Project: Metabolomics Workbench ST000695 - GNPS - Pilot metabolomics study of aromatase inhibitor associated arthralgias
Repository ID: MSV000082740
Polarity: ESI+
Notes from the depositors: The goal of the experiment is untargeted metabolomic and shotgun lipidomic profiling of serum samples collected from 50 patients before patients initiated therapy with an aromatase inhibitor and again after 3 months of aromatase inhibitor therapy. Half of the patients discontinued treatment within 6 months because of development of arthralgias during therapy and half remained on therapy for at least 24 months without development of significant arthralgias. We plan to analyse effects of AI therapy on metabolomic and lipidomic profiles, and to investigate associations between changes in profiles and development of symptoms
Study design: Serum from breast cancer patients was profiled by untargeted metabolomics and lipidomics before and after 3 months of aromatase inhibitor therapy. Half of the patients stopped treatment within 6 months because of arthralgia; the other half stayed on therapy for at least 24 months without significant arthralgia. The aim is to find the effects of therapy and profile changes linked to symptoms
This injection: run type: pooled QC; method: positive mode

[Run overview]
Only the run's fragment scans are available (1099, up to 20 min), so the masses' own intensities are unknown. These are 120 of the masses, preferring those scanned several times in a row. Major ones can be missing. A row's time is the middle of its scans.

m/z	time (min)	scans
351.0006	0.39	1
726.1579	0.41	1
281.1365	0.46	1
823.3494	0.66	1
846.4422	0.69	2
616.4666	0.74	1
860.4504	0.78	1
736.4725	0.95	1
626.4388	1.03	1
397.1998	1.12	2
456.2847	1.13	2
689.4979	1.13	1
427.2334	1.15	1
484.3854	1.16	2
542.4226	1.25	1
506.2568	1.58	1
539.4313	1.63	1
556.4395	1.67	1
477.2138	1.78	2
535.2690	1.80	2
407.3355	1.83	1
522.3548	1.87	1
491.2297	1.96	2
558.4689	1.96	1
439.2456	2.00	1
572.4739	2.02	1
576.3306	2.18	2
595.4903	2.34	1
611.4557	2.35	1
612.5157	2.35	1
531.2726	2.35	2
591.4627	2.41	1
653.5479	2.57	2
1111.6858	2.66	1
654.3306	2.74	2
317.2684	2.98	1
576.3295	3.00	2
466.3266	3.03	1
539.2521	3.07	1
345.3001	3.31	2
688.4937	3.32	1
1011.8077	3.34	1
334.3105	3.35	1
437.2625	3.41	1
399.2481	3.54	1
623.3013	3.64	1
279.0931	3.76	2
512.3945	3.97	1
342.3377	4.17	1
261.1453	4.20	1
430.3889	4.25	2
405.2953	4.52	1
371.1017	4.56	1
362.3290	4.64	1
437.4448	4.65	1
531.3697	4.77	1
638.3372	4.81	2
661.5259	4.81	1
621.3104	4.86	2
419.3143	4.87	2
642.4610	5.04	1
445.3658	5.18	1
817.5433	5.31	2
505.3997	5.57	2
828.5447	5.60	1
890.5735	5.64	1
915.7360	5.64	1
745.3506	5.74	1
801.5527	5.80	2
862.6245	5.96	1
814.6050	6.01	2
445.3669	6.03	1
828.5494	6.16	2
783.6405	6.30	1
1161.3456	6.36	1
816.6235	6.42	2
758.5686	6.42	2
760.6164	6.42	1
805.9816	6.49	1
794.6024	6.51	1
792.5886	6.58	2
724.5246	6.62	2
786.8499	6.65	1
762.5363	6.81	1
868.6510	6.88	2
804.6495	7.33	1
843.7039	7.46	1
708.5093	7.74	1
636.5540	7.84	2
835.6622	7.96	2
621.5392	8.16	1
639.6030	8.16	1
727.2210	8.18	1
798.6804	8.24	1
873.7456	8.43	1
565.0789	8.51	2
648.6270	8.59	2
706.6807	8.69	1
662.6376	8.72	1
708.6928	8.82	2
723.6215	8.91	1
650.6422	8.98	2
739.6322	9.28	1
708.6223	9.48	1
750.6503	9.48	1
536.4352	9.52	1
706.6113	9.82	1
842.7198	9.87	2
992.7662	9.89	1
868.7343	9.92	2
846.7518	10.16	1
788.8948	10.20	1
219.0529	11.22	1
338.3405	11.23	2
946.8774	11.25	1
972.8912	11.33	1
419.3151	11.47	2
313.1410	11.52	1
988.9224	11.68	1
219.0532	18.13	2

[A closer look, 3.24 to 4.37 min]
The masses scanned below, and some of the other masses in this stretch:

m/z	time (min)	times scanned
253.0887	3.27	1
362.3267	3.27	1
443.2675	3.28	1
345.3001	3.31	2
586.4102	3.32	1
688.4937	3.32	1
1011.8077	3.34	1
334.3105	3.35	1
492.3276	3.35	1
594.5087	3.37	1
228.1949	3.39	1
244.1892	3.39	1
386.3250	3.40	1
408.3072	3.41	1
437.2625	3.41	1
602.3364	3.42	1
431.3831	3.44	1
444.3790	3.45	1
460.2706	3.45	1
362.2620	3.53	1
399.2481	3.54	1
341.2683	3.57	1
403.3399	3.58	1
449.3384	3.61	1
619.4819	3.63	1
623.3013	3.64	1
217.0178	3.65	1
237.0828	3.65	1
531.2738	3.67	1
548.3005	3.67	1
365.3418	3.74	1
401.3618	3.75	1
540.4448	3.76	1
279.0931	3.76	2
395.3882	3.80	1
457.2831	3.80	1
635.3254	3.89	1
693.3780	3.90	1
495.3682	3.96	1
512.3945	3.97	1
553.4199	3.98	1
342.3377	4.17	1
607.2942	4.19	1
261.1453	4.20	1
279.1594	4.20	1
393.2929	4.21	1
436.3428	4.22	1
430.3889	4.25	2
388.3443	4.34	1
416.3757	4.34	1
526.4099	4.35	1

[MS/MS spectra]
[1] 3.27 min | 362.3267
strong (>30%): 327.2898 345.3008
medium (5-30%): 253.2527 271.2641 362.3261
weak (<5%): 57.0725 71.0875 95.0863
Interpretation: Probably MG 17:0, C20H40O4, as [M+NH4]+. (p = 0.83).
Assigned peaks: 95.0863 = C7H11+; 253.2527 = C17H33O+; 271.2641 = C17H35O2+; 327.2898 = C20H39O3+; 345.3008 = C20H41O4+; 362.3261 = C20H44NO4+ (precursor)

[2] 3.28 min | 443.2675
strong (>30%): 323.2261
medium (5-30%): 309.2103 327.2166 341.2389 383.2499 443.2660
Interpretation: Losses from the precursor: C2H4O2 to 383.2499. Tentative formulas, best first: C20H45O6P2+, score 0.19. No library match.

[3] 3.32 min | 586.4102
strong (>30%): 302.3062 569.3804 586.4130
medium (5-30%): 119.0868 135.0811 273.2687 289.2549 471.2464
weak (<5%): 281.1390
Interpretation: Low-mass fragments fit 135.0811 C9H11O+, 119.0868 C9H11+. Formula: undetermined. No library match.

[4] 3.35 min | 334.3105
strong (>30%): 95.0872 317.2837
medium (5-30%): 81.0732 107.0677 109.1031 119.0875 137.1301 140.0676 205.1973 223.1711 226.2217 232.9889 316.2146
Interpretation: Ion formula probably C22H40NO+.

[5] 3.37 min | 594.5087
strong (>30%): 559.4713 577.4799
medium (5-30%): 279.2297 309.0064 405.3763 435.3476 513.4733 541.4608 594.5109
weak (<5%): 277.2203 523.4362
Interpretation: Ion C36H68NO5+, likely [M+NH4]+ of C36H64O5; structure open. (p = 0.85).
Assigned peaks: 435.3476 = C27H47O4+; 523.4362 = C32H59O5+; 541.4608 = C36H61O3+; 559.4713 = C36H63O4+; 577.4799 = C36H65O5+; 594.5109 = C36H68NO5+ (precursor)

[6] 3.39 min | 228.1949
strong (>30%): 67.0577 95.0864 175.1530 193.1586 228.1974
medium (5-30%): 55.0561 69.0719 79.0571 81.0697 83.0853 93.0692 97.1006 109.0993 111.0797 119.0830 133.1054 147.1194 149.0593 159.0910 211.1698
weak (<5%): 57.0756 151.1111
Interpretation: The ion is C13H26NO2+.

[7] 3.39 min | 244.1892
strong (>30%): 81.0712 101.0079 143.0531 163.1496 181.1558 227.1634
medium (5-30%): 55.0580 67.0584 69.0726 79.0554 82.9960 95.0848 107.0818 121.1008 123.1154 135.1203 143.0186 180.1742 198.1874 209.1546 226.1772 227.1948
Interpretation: Losses from the precursor: NH3 to 227.1634, CH2O2 + H2O to 180.1742. Formula: undetermined. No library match.

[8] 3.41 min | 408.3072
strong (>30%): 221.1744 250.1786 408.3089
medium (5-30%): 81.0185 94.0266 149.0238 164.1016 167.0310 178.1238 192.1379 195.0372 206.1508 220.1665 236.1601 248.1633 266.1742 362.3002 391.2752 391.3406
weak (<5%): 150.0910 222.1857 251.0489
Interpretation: Ion formula probably C24H42NO4+. A better scan would help confirm this. (p = 0.86).
Assigned peaks: 149.0238 = C8H5O3+; 150.0910 = C9H12NO+; 178.1238 = C11H16NO+; 192.1379 = C12H18NO+; 221.1744 = C11H25O4+; 222.1857 = C14H24NO+; 248.1633 = C15H22NO2+; 266.1742 = C15H24NO3+; 408.3089 = C24H42NO4+ (precursor)

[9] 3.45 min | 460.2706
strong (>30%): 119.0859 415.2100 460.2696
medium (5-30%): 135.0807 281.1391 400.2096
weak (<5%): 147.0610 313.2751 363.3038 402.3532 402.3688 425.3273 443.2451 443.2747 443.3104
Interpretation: Ion formula probably C26H38NO6+. (p = 0.59).
Assigned peaks: 119.0859 = C9H11+; 135.0807 = C9H11O+; 281.1391 = C15H21O5+; 400.2096 = C23H30NO5+; 415.2100 = C24H31O6+; 443.2451 = C26H35O6+; 460.2696 = C26H38NO6+ (precursor)

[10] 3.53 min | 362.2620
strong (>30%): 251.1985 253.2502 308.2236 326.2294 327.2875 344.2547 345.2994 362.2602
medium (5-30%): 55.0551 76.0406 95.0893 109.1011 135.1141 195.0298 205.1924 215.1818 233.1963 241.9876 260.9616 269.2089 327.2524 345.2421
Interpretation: Losses from the precursor: H2O to 344.2547. Low-mass fragments fit 109.1011 C8H13+, 76.0406 C2H6NO2+, 55.0551 C4H7+. Formula: undetermined. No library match.

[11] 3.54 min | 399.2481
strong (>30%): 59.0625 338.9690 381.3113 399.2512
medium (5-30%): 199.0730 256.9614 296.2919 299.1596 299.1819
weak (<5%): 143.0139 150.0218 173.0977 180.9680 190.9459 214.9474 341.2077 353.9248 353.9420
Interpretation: Ion formula probably C18H40O7P+. A better scan would help confirm this.

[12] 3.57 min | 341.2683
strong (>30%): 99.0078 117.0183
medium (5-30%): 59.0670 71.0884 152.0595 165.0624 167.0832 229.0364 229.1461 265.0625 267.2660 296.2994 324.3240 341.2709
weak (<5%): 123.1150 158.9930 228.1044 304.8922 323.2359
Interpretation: Ion C20H37O4+, likely [M+H]+ of C20H36O4; structure open. (p = 0.72). Class: Fatty Acyls. A better scan would help confirm this.
Candidates for C20H36O4 [M+H]+, with the chance of each: Bis(2-ethylhexyl), CCCCC(CC)COC(=O)C=CC(=O)OCC(CC)CCCC 9%; bis(6-methylheptyl) (Z)-but-2-enedioate, CC(C)CCCCCOC(=O)C=CC(=O)OCCCCCC(C)C 3%; 2-Butenedioic acid (2Z)-, dioctyl ester, CCCCCCCCOC(=O)C=CC(=O)OCCCCCCCC 3%; something else 85%
Assigned peaks: 99.0078 = C4H3O3+; 117.0183 = C4H5O4+; 341.2709 = C20H37O4+ (precursor)

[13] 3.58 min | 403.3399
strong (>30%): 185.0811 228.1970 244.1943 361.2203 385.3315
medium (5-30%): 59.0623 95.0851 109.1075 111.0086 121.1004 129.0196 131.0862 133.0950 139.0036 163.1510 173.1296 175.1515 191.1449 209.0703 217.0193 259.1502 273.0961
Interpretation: The ion is C23H47O5+. A better scan would help confirm this.

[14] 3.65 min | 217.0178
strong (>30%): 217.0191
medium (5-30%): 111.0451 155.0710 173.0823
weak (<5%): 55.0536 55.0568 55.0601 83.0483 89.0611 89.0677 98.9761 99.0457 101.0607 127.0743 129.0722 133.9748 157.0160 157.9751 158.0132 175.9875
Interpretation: Low-mass fragments fit 111.0451 C6H7O2+, 55.0536 C4H7+. Formula: undetermined. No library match.

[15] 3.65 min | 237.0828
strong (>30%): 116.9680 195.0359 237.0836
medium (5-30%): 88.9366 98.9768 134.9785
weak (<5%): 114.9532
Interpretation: Likely inorganic or metal-containing ion. (p = 0.93)

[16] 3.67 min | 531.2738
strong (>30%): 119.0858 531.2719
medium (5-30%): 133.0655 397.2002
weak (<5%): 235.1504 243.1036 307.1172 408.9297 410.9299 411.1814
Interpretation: Ion formula probably C33H39O6+. Another ion of the same compound would help confirm this. (p = 0.87).
Assigned peaks: 119.0858 = C9H11+; 133.0655 = C9H9O+; 243.1036 = C15H15O3+; 307.1172 = C16H19O6+; 397.2002 = C24H29O5+; 411.1814 = C24H27O6+; 531.2719 = C33H39O6+ (precursor)

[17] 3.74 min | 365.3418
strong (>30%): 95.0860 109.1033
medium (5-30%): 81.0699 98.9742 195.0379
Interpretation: Low-mass fragments fit 95.0860 C7H11+, 81.0699 C6H9+. Formula: undetermined. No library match.

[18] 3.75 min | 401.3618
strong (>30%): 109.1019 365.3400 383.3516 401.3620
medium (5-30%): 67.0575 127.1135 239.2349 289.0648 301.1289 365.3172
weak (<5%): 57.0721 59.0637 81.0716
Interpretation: Losses from the precursor: H2O to 383.3516. Tentative formulas, best first: C24H49O4+, score 0.91. Top candidate: [M+H]+ of C24H48O4. If C24H49O4+: fragment formulas: 383.3516 C24H47O3+, 365.3400 C24H45O2+, 109.1019 C8H13+. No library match.

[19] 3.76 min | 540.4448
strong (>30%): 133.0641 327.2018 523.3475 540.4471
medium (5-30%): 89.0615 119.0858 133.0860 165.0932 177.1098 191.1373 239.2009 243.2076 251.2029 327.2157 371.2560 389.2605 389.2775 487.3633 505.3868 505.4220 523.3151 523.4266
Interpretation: [M+NH4]+ of C28H58O8; a weak lead is CCCCCCCCCCCCCCOCCOCCOCCOCCOCCOCCOCCO or something close to it.

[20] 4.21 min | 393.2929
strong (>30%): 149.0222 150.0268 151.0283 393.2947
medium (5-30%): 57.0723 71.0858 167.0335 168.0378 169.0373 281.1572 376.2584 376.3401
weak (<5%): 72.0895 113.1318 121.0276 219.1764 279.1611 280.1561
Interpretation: Low-mass fragments fit 113.1318 C8H17+, 71.0858 C5H11+. Formula: undetermined. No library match.

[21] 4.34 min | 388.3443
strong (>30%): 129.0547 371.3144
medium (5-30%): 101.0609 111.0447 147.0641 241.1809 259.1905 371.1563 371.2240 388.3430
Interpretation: Likely Di(2-ethylhexyl) adipate, CCCCC(CC)COC(=O)CCCCC(=O)OCC(CC)CCCC (C22H42O4, [M+NH4]+). (p = 0.85). Class: Fatty Acyls.
Candidates for C22H42O4 [M+NH4]+, with the chance of each: Di(2-ethylhexyl) adipate, CCCCC(CC)COC(=O)CCCCC(=O)OCC(CC)CCCC 85%; Dioctyl adipate, CCCCCCCCOC(=O)CCCCC(=O)OCCCCCCCC 7%; something else 8%
Assigned peaks: 101.0609 = C5H9O2+; 111.0447 = C6H7O2+; 129.0547 = C6H9O3+; 259.1905 = C14H27O4+ (piece *OC(=O)CCCCC(=O)OCC(CC)CCCC); 371.3144 = C22H43O4+; 388.3430 = C22H46NO4+ (precursor)

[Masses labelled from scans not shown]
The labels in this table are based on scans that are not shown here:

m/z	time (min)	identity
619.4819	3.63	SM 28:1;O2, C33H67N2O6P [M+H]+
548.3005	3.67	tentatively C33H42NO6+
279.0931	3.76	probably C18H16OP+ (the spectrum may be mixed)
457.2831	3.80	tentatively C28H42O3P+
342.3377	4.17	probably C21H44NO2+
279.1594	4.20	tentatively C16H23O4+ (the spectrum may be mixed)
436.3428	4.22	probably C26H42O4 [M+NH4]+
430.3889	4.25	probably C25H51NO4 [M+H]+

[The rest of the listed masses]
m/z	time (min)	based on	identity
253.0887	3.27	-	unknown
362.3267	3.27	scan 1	likely MG 17:0, C20H40O4 [M+NH4]+
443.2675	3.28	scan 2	unknown
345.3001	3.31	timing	probably [M+H]+ of the molecule that gives 362.3267 (likely MG 17:0)
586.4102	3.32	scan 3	unknown
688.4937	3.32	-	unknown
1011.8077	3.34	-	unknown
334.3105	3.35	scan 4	tentatively C22H40NO+
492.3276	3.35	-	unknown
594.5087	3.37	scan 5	probably C36H64O5 [M+NH4]+
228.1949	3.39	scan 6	probably C13H26NO2+
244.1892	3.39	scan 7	unknown
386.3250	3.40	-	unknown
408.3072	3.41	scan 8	tentatively C24H42NO4+
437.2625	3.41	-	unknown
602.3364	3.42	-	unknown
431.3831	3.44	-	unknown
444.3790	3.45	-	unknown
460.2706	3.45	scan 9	tentatively C26H38NO6+
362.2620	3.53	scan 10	unknown
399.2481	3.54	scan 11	tentatively C18H40O7P+
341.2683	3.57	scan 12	probably C20H36O4 [M+H]+
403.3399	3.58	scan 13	probably C23H47O5+
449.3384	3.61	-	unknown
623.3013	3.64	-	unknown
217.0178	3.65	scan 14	unknown
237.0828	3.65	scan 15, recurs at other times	probably an inorganic or metal-containing ion (perhaps background, or a peak's tail)
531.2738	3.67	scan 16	tentatively C33H39O6+
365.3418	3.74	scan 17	unknown
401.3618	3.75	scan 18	unknown
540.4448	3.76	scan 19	tentatively CCCCCCCCCCCCCCOCCOCCOCCOCCOCCOCCOCCO or an isomer, C28H58O8 [M+NH4]+, usually a lab contaminant
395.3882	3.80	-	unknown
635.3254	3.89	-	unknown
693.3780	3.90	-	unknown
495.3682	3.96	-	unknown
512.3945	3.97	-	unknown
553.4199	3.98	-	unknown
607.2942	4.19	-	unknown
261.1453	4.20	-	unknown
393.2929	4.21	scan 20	unknown
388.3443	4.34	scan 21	likely Di(2-ethylhexyl) adipate, C22H42O4 [M+NH4]+, usually a lab contaminant
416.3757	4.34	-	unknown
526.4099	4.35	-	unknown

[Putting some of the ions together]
- At 3.27 min, 2 masses probably come from one molecule, likely MG 17:0 (C20H40O4): 362.3267 [M+NH4]+ and 345.3001 [M+H]+.